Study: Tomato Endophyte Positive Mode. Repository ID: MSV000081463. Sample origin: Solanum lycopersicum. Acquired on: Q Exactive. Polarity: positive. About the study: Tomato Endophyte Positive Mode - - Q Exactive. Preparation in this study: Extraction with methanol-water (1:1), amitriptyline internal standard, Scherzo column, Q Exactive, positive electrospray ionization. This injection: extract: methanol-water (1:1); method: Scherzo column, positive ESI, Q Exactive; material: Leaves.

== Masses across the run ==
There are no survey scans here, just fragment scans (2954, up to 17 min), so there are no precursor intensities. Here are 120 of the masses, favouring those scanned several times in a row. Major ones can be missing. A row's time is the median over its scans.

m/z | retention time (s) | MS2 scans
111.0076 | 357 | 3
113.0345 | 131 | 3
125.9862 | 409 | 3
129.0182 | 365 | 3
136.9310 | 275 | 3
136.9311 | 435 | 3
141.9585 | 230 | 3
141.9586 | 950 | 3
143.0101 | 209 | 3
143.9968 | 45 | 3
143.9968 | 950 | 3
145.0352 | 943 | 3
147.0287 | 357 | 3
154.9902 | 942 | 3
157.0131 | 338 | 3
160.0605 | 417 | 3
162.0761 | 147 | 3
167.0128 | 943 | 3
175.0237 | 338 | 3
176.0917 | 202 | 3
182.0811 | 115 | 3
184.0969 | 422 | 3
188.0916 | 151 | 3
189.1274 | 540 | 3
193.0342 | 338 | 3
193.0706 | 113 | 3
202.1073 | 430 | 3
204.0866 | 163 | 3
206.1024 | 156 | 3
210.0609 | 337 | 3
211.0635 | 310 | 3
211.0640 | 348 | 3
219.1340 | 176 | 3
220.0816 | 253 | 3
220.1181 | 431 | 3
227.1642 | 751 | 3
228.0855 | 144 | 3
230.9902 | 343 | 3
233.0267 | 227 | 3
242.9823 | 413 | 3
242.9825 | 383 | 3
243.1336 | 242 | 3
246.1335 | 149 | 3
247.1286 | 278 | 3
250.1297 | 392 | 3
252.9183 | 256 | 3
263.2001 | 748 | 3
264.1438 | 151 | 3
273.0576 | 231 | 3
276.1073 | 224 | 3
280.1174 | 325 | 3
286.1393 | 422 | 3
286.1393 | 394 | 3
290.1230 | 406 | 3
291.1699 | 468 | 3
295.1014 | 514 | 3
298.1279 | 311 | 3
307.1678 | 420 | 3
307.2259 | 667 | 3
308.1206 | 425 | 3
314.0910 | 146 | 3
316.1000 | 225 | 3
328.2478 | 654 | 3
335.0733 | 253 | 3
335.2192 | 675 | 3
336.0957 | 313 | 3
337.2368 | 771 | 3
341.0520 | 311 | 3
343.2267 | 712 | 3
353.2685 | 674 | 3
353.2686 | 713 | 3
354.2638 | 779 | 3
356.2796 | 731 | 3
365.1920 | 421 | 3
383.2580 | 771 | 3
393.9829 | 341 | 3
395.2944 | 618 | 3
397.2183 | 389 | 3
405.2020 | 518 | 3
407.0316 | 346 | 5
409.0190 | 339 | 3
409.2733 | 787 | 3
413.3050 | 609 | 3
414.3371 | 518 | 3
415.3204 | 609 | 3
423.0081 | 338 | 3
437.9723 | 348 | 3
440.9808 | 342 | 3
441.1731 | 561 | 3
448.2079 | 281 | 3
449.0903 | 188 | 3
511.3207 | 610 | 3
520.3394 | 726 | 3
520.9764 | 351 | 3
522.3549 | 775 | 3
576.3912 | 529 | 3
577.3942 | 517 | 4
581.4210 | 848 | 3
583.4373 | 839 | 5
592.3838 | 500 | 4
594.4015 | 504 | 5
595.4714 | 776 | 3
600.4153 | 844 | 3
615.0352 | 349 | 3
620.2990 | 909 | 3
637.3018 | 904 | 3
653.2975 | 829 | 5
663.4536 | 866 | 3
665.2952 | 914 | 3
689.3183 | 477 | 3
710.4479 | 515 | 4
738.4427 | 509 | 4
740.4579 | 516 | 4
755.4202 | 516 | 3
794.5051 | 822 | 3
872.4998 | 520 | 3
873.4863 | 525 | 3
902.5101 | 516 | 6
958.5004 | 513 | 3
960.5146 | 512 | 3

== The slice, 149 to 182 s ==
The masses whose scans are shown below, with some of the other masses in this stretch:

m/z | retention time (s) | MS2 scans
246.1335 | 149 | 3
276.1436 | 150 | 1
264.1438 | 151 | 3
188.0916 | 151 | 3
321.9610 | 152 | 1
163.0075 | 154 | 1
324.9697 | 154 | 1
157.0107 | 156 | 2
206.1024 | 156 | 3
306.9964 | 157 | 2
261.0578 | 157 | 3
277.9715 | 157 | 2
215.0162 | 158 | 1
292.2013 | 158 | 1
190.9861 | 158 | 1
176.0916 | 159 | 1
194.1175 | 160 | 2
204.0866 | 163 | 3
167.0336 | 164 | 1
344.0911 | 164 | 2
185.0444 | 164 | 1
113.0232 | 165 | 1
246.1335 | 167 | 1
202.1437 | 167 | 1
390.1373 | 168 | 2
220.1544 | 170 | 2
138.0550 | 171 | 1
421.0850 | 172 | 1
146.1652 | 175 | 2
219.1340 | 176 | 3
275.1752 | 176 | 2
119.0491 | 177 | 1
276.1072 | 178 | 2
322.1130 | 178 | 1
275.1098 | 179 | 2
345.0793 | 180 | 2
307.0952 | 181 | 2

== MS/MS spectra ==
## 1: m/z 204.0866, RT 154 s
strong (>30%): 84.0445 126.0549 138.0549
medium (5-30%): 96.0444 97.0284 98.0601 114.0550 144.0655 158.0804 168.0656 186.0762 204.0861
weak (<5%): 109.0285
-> Neutral formula C8H15NO6 ([M+H-H2O]+); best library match N-acetylglucosamine, SMILES CC(=O)NC1C(O)OC(CO)C(O)C1O. The isomer N-Acetyl-D-Mannosamine (CC(O)=NC(C=O)C(O)C(O)C(O)CO) fits about as well. Compound class: Organic oxygen compounds / Organooxygen compounds.
Peak formulas, by exact mass: 204.0861: C8H14NO5+ precursor; 186.0762: C8H12NO4+ (loss of H2O); 168.0656: C8H10NO3+ (loss of 2 H2O); 144.0655: C6H10NO3+ (loss of C2H4O2); 138.0549: C7H8NO2+; 126.0549: C6H8NO2+ (loss of C2H6O3); 114.0550: C5H8NO2+ (loss of C3H6O3); 109.0285: C6H5O2+; 98.0601: C5H8NO+; 97.0284: C5H5O2+; 96.0444: C5H6NO+; 84.0445: C4H6NO+

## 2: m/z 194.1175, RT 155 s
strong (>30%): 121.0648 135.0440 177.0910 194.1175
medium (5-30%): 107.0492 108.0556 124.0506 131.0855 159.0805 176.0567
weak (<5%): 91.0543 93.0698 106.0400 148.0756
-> Composition C11H16NO2+; not identified further. Confidence 0.99.
Peak formulas, by exact mass: 194.1175: C11H16NO2+ precursor; 177.0910: C11H13O2+ (loss of NH3); 159.0805: C11H11O+ (loss of H2O + NH3); 148.0756: C9H10NO+ (loss of C2H6O); 135.0440: C8H7O2+ (loss of C3H9N); 131.0855: C10H11+ (loss of CH5NO2); 121.0648: C8H9O+ (loss of C3H7NO); 107.0492: C7H7O+ (loss of C4H9NO); 93.0698: C7H9+; 91.0543: C7H7+

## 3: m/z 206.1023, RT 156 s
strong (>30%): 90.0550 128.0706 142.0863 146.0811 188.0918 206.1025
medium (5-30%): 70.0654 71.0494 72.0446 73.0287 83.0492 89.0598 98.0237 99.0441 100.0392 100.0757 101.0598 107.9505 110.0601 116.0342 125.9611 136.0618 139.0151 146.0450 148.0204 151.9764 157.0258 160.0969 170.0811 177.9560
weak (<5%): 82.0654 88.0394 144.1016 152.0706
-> C8H16NO5+; most likely C8H15NO5 as [M+H]+. No structure assigned. Confidence 0.98.
Peak formulas, by exact mass: 206.1025: C8H16NO5+ precursor; 188.0918: C8H14NO4+ (loss of H2O); 170.0811: C8H12NO3+ (loss of 2 H2O); 160.0969: C7H14NO3+ (loss of CH2O2); 152.0706: C8H10NO2+ (loss of 3 H2O); 146.0811: C6H12NO3+ (loss of C2H4O2); 146.0450: C5H8NO4+ (loss of C3H8O); 144.1016: C7H14NO2+ (loss of CH2O3); 142.0863: C7H12NO2+ (loss of CH2O2 + H2O); 128.0706: C6H10NO2+ (loss of C2H6O3); 116.0342: C4H6NO3+ (loss of C4H10O2); 110.0601: C6H8NO+; 101.0598: C5H9O2+; 100.0757: C5H10NO+; 100.0392: C4H6NO2+; 99.0441: C5H7O2+; 98.0237: C4H4NO2+; 90.0550: C3H8NO2+; 89.0598: C4H9O2+; 88.0394: C3H6NO2+; 83.0492: C5H7O+; 82.0654: C5H8N+; 73.0287: C3H5O2+; 72.0446: C3H6NO+; 71.0494: C4H7O+; 70.0654: C4H8N+
Chance of each structure for C8H15NO5 [M+H]+: 3-[(2,3-dihydroxy-3-methylbutanoyl)amino]propanoic acid, CC(C)(O)C(O)C(=O)NCCC(=O)O: 36%; none of these: 64%

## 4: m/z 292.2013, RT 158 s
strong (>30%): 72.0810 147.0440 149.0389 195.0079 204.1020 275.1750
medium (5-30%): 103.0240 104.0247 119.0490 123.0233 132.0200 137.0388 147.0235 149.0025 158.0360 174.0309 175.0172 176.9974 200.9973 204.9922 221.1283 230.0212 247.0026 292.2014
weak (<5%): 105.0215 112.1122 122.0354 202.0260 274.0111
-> Best ion formula, uncertain: C16H26N3O2+. Confidence 0.55.
Peak formulas, by exact mass: 292.2014: C16H26N3O2+ precursor; 275.1750: C16H23N2O2+ (loss of NH3); 221.1283: C12H17N2O2+ (loss of C4H9N); 204.1020: C12H14NO2+ (loss of C4H12N2); 147.0440: C9H7O2+; 122.0354: C5H4N3O+; 119.0490: C8H7O+; 112.1122: C7H14N+; 72.0810: C4H10N+
Chance of each structure for C16H25N3O2 [M+H]+: p-Coumaroyl spermidine, NCCCNCCCCNC(=O)C=Cc1ccc(O)cc1: 6%; NCCCCNCCCNC(=O)C=Cc1ccc(O)cc1 (in silico): 6%; CC(=O)c1cccc(C(=O)NCCCNCCCCN)c1 (in silico): 4%; none of these: 84%

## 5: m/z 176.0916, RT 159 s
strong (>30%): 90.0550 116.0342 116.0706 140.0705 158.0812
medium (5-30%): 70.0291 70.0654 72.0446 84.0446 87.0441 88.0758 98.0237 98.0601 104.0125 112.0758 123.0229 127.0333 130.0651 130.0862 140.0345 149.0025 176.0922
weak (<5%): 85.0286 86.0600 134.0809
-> C7H14NO4+; most likely C7H13NO4 as [M+H]+. No structure assigned. Confidence 0.99.
Peak formulas, by exact mass: 176.0922: C7H14NO4+ precursor; 158.0812: C7H12NO3+ (loss of H2O); 140.0705: C7H10NO2+ (loss of 2 H2O); 134.0809: C5H12NO3+ (loss of C2H2O); 130.0862: C6H12NO2+ (loss of CH2O2); 116.0706: C5H10NO2+ (loss of C2H4O2); 116.0342: C4H6NO3+ (loss of C3H8O); 112.0758: C6H10NO+ (loss of CH2O2 + H2O); 98.0601: C5H8NO+ (loss of C2H6O3); 98.0237: C4H4NO2+; 90.0550: C3H8NO2+ (loss of C4H6O2); 88.0758: C4H10NO+ (loss of C3H4O3); 87.0441: C4H7O2+ (loss of C3H7NO2); 86.0600: C4H8NO+ (loss of C3H6O3); 85.0286: C4H5O2+ (loss of C3H9NO2); 84.0446: C4H6NO+ (loss of C3H8O3); 72.0446: C3H6NO+; 70.0654: C4H8N+; 70.0291: C3H4NO+
Chance of each structure for C7H13NO4 [M+H]+: 3-[[(3R)-3-hydroxybutanoyl]amino]propanoic acid, CC(O)CC(=O)NCCC(=O)O (in silico): 20%; none of these: 80%

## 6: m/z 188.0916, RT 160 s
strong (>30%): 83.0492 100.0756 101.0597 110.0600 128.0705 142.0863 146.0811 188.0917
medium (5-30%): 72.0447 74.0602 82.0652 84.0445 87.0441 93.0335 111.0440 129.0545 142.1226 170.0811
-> Appears at about the same time as scan 3, and the two masses fit one molecule, C8H15NO5, as [M+H]+ there and [M+H-H2O]+ here. So this ion is probably C8H14NO4+.
Peak formulas, by exact mass: 188.0917: C8H14NO4+ precursor; 170.0811: C8H12NO3+ (loss of H2O); 146.0811: C6H12NO3+ (loss of C2H2O); 142.0863: C7H12NO2+ (loss of CH2O2); 129.0545: C6H9O3+ (loss of C2H5NO); 128.0705: C6H10NO2+ (loss of C2H4O2); 111.0440: C6H7O2+ (loss of C2H7NO2); 110.0600: C6H8NO+ (loss of C2H6O3); 101.0597: C5H9O2+ (loss of C3H5NO2); 100.0756: C5H10NO+ (loss of C3H4O3); 93.0335: C6H5O+; 87.0441: C4H7O2+; 84.0445: C4H6NO+; 83.0492: C5H7O+; 82.0652: C5H8N+; 74.0602: C3H8NO+; 72.0447: C3H6NO+

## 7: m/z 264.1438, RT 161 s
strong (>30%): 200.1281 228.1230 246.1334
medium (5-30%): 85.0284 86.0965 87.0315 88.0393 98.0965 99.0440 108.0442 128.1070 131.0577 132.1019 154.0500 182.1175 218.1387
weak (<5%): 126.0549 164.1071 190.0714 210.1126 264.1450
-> Level 3: related to the [M+H]+ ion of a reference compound, CC(C)CC(NC(C=O)C(O)C(O)C(O)CO)C(=O)O, with -CH2O (-30.0106 Da). 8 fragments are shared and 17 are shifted. So [M+H]+ of C11H21NO6. The link is tentative.
Peak formulas, by exact mass: 264.1450: C11H22NO6+ precursor; 246.1334: C11H20NO5+ (loss of H2O); 228.1230: C11H18NO4+ (loss of 2 H2O); 218.1387: C10H20NO4+ (loss of CH2O2); 210.1126: C11H16NO3+ (loss of 3 H2O); 200.1281: C10H18NO3+ (loss of CH2O2 + H2O); 190.0714: C7H12NO5+ (loss of C4H10O); 182.1175: C10H16NO2+; 164.1071: C10H14NO+; 132.1019: C6H14NO2+; 128.1070: C7H14NO+; 126.0549: C6H8NO2+; 99.0440: C5H7O2+; 98.0965: C6H12N+; 88.0393: C3H6NO2+; 86.0965: C5H12N+; 85.0284: C4H5O2+

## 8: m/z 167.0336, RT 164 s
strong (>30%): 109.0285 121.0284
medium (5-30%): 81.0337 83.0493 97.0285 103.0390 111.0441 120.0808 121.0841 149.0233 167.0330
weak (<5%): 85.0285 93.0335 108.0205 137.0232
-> Composition C8H7O4+; not identified further. Confidence 0.99.
Peak formulas, by exact mass: 167.0330: C8H7O4+ precursor; 149.0233: C8H5O3+ (loss of H2O); 137.0232: C7H5O3+ (loss of CH2O); 121.0284: C7H5O2+ (loss of CH2O2); 111.0441: C6H7O2+ (loss of C2O2); 109.0285: C6H5O2+ (loss of C2H2O2); 97.0285: C5H5O2+ (loss of C3H2O2); 93.0335: C6H5O+ (loss of C2H2O3); 85.0285: C4H5O2+ (loss of C4H2O2); 83.0493: C5H7O+ (loss of C3O3); 81.0337: C5H5O+ (loss of C3H2O3)

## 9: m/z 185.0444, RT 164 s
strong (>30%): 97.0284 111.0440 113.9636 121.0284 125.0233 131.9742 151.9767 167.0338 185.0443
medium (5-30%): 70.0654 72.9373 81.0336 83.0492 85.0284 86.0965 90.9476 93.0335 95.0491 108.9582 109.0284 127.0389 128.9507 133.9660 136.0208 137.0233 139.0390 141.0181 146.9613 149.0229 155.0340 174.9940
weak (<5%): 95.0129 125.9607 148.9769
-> C8H9O5+ fits the precursor's mass; [M+H]+ of C8H8O5. Structure not assigned.
Peak formulas, by exact mass: 185.0443: C8H9O5+ precursor; 167.0338: C8H7O4+ (loss of H2O); 155.0340: C7H7O4+ (loss of CH2O); 149.0229: C8H5O3+ (loss of 2 H2O); 141.0181: C6H5O4+ (loss of C2H4O); 139.0390: C7H7O3+ (loss of CH2O2); 137.0233: C7H5O3+ (loss of CH4O2); 127.0389: C6H7O3+ (loss of C2H2O2); 125.0233: C6H5O3+ (loss of C2H4O2); 121.0284: C7H5O2+ (loss of CH2O2 + H2O); 111.0440: C6H7O2+ (loss of C2H2O3); 109.0284: C6H5O2+ (loss of C2H4O3); 97.0284: C5H5O2+ (loss of C3H4O3); 95.0491: C6H7O+ (loss of C2H2O4); 95.0129: C5H3O2+ (loss of C3H6O3); 93.0335: C6H5O+ (loss of C2H4O4); 85.0284: C4H5O2+; 83.0492: C5H7O+; 81.0336: C5H5O+

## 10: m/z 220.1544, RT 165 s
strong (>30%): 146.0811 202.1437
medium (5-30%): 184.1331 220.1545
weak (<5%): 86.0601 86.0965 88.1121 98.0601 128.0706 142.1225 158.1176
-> C10H22NO4+; most likely C10H21NO4 as [M+H]+. No structure assigned. Confidence 0.96.
Peak formulas, by exact mass: 220.1545: C10H22NO4+ precursor; 202.1437: C10H20NO3+ (loss of H2O); 184.1331: C10H18NO2+ (loss of 2 H2O); 158.1176: C8H16NO2+ (loss of C2H6O2); 146.0811: C6H12NO3+ (loss of C4H10O); 142.1225: C8H16NO+ (loss of C2H6O3); 98.0601: C5H8NO+; 88.1121: C5H14N+; 86.0965: C5H12N+; 86.0601: C4H8NO+

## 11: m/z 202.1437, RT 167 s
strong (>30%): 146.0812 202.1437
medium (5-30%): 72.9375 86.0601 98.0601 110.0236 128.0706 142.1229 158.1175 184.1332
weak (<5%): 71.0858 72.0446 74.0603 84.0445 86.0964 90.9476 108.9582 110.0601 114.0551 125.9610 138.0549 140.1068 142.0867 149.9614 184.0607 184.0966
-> Comes out with scan 10, and the two masses fit one molecule, C10H21NO4, as [M+H]+ there and [M+H-H2O]+ here. So this ion is probably C10H20NO3+.
Peak formulas, by exact mass: 202.1437: C10H20NO3+ precursor; 184.1332: C10H18NO2+ (loss of H2O); 158.1175: C8H16NO2+ (loss of C2H4O); 146.0812: C6H12NO3+ (loss of C4H8); 142.1229: C8H16NO+ (loss of C2H4O2); 142.0867: C7H12NO2+ (loss of C3H8O); 140.1068: C8H14NO+ (loss of C2H6O2); 128.0706: C6H10NO2+ (loss of C4H10O); 114.0551: C5H8NO2+ (loss of C5H12O); 110.0601: C6H8NO+; 98.0601: C5H8NO+; 86.0964: C5H12N+; 86.0601: C4H8NO+; 84.0445: C4H6NO+; 74.0603: C3H8NO+; 72.0446: C3H6NO+; 71.0858: C5H11+

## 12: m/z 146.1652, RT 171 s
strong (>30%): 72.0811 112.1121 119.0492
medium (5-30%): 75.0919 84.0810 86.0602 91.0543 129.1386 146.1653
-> Likely spermidine, NCCCCNCCCN or a close isomer (C7H19N3, [M+H]+). Confidence 0.77. Likely class: Organonitrogen compounds.
Peak formulas, by exact mass: 146.1653: C7H20N3+ precursor; 129.1386: C7H17N2+ (loss of NH3); 75.0919: C3H11N2+ (loss of C4H9N); 72.0811: C4H10N+ (loss of C3H10N2)
Chance of each structure for C7H19N3 [M+H]+: spermidine, NCCCCNCCCN: 44%; none of these: 56%

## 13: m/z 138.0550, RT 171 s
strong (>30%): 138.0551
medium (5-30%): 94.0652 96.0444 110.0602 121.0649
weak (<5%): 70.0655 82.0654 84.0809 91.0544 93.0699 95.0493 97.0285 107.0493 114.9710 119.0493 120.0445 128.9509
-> Composition C7H8NO2+; not identified further. Possibly formed in the source. Confidence 0.99.
Peak formulas, by exact mass: 138.0551: C7H8NO2+ precursor; 120.0445: C7H6NO+ (loss of H2O); 110.0602: C6H8NO+ (loss of CO); 97.0285: C5H5O2+ (loss of C2H3N); 96.0444: C5H6NO+ (loss of C2H2O); 95.0493: C6H7O+ (loss of HNCO); 94.0652: C6H8N+ (loss of CO2); 82.0654: C5H8N+ (loss of C2O2)

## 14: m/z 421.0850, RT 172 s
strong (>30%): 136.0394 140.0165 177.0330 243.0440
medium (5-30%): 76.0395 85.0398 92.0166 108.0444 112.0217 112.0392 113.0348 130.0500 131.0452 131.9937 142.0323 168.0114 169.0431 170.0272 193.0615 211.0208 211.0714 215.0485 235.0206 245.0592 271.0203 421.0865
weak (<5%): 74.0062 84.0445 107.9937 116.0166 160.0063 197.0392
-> Candidate ion formulas, none certain: C22H17N2O5S+, score 0.56. The first would be C22H16N2O5S as [M+H]+. Assuming C22H17N2O5S+: fragments: 211.0208 C13H7OS+, 193.0615 C9H9N2O3+, 170.0272 C7H8NO2S+, 169.0431 C7H9N2OS+, 168.0114 C7H6NO2S+, 160.0063 C5H6NO3S+, 142.0323 C6H8NOS+, 140.0165 C6H6NOS+, 136.0394 C7H6NO2+, 131.9937 C3H2NO5+, 131.0452 C4H7N2O3+, 130.0500 C5H8NO3+, 116.0166 C4H6NOS+, 113.0348 C4H5N2O2+, 112.0392 C5H6NO2+, 112.0217 C5H6NS+, 108.0444 C6H6NO+, 107.9937 CH2NO5+, 92.0166 C2H6NOS+, 85.0398 C3H5N2O+, 84.0445 C4H6NO+, 76.0395 C2H6NO2+, 74.0062 C2H4NS+.

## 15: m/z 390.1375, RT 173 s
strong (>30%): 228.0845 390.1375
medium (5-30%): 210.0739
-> C14H25NNaO10+; most likely C14H25NO10 as [M+Na]+. No structure assigned. Confidence 0.97.
Peak formulas, by exact mass: 390.1375: C14H25NNaO10+ precursor; 228.0845: C8H15NNaO5+; 210.0739: C8H13NNaO4+

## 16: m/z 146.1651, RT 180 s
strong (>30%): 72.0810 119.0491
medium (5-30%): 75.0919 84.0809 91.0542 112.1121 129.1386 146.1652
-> Likely spermidine, NCCCCNCCCN or a close isomer (C7H19N3, [M+H]+). Confidence 0.78. Likely class: Organonitrogen compounds.
Peak formulas, by exact mass: 146.1652: C7H20N3+ precursor; 129.1386: C7H17N2+ (loss of NH3); 75.0919: C3H11N2+ (loss of C4H9N); 72.0810: C4H10N+ (loss of C3H10N2)
Chance of each structure for C7H19N3 [M+H]+: spermidine, NCCCCNCCCN: 44%; none of these: 56%

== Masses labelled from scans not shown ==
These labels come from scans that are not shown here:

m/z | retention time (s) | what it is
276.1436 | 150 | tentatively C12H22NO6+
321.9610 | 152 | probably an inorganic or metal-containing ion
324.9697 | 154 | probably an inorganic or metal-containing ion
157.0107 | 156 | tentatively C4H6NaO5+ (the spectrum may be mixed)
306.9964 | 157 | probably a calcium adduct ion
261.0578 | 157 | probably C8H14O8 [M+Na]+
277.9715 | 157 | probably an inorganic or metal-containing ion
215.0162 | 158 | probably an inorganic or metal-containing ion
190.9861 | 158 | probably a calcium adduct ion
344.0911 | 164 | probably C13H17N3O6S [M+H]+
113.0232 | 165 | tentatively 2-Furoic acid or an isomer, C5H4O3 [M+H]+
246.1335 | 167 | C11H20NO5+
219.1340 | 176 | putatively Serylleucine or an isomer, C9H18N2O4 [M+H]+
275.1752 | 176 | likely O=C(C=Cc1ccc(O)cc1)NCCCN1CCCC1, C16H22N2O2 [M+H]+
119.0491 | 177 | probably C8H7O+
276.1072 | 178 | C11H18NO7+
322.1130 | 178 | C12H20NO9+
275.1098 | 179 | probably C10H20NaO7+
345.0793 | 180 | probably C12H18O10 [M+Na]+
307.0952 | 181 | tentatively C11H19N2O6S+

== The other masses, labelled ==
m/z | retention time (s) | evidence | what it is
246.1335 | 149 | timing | probably [M+H-H2O]+ of the molecule that gives 264.1438 (C11H21NO6)
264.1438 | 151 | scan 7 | probably C11H21NO6 [M+H]+
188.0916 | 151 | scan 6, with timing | probably [M+H-H2O]+ of the molecule that gives 206.1024 (C8H15NO5)
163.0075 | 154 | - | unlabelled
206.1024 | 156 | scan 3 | probably C8H15NO5 [M+H]+
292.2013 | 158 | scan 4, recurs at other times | tentatively C16H26N3O2+ (perhaps background, or a peak's tail)
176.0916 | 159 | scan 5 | probably C7H13NO4 [M+H]+
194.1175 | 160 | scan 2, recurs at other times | C11H16NO2+ (perhaps background, or a peak's tail)
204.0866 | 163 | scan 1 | putatively N-acetylglucosamine or an isomer, C8H15NO6 [M+H-H2O]+
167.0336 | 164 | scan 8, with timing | probably [M+H-H2O]+ of the molecule that gives 185.0444 (C8H8O5)
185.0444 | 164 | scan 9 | probably C8H8O5 [M+H]+
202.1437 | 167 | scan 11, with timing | probably [M+H-H2O]+ of the molecule that gives 220.1544 (C10H21NO4)
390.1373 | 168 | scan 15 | probably C14H25NO10 [M+Na]+
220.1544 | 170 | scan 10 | probably C10H21NO4 [M+H]+
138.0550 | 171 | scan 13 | C7H8NO2+
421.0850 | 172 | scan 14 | unlabelled
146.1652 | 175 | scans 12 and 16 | likely spermidine or an isomer, C7H19N3 [M+H]+

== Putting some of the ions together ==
- At 151 s, 2 masses probably come from one molecule, C11H21NO6: 264.1438 [M+H]+ and 246.1335 [M+H-H2O]+.
- At 156 s, 2 masses probably come from one molecule, C8H15NO5: 206.1024 [M+H]+ and 188.0916 [M+H-H2O]+.
- At 164 s, 2 masses probably come from one molecule, C8H8O5: 185.0444 [M+H]+ and 167.0336 [M+H-H2O]+.
- At 170 s, 2 masses probably come from one molecule, C10H21NO4: 220.1544 [M+H]+ and 202.1437 [M+H-H2O]+.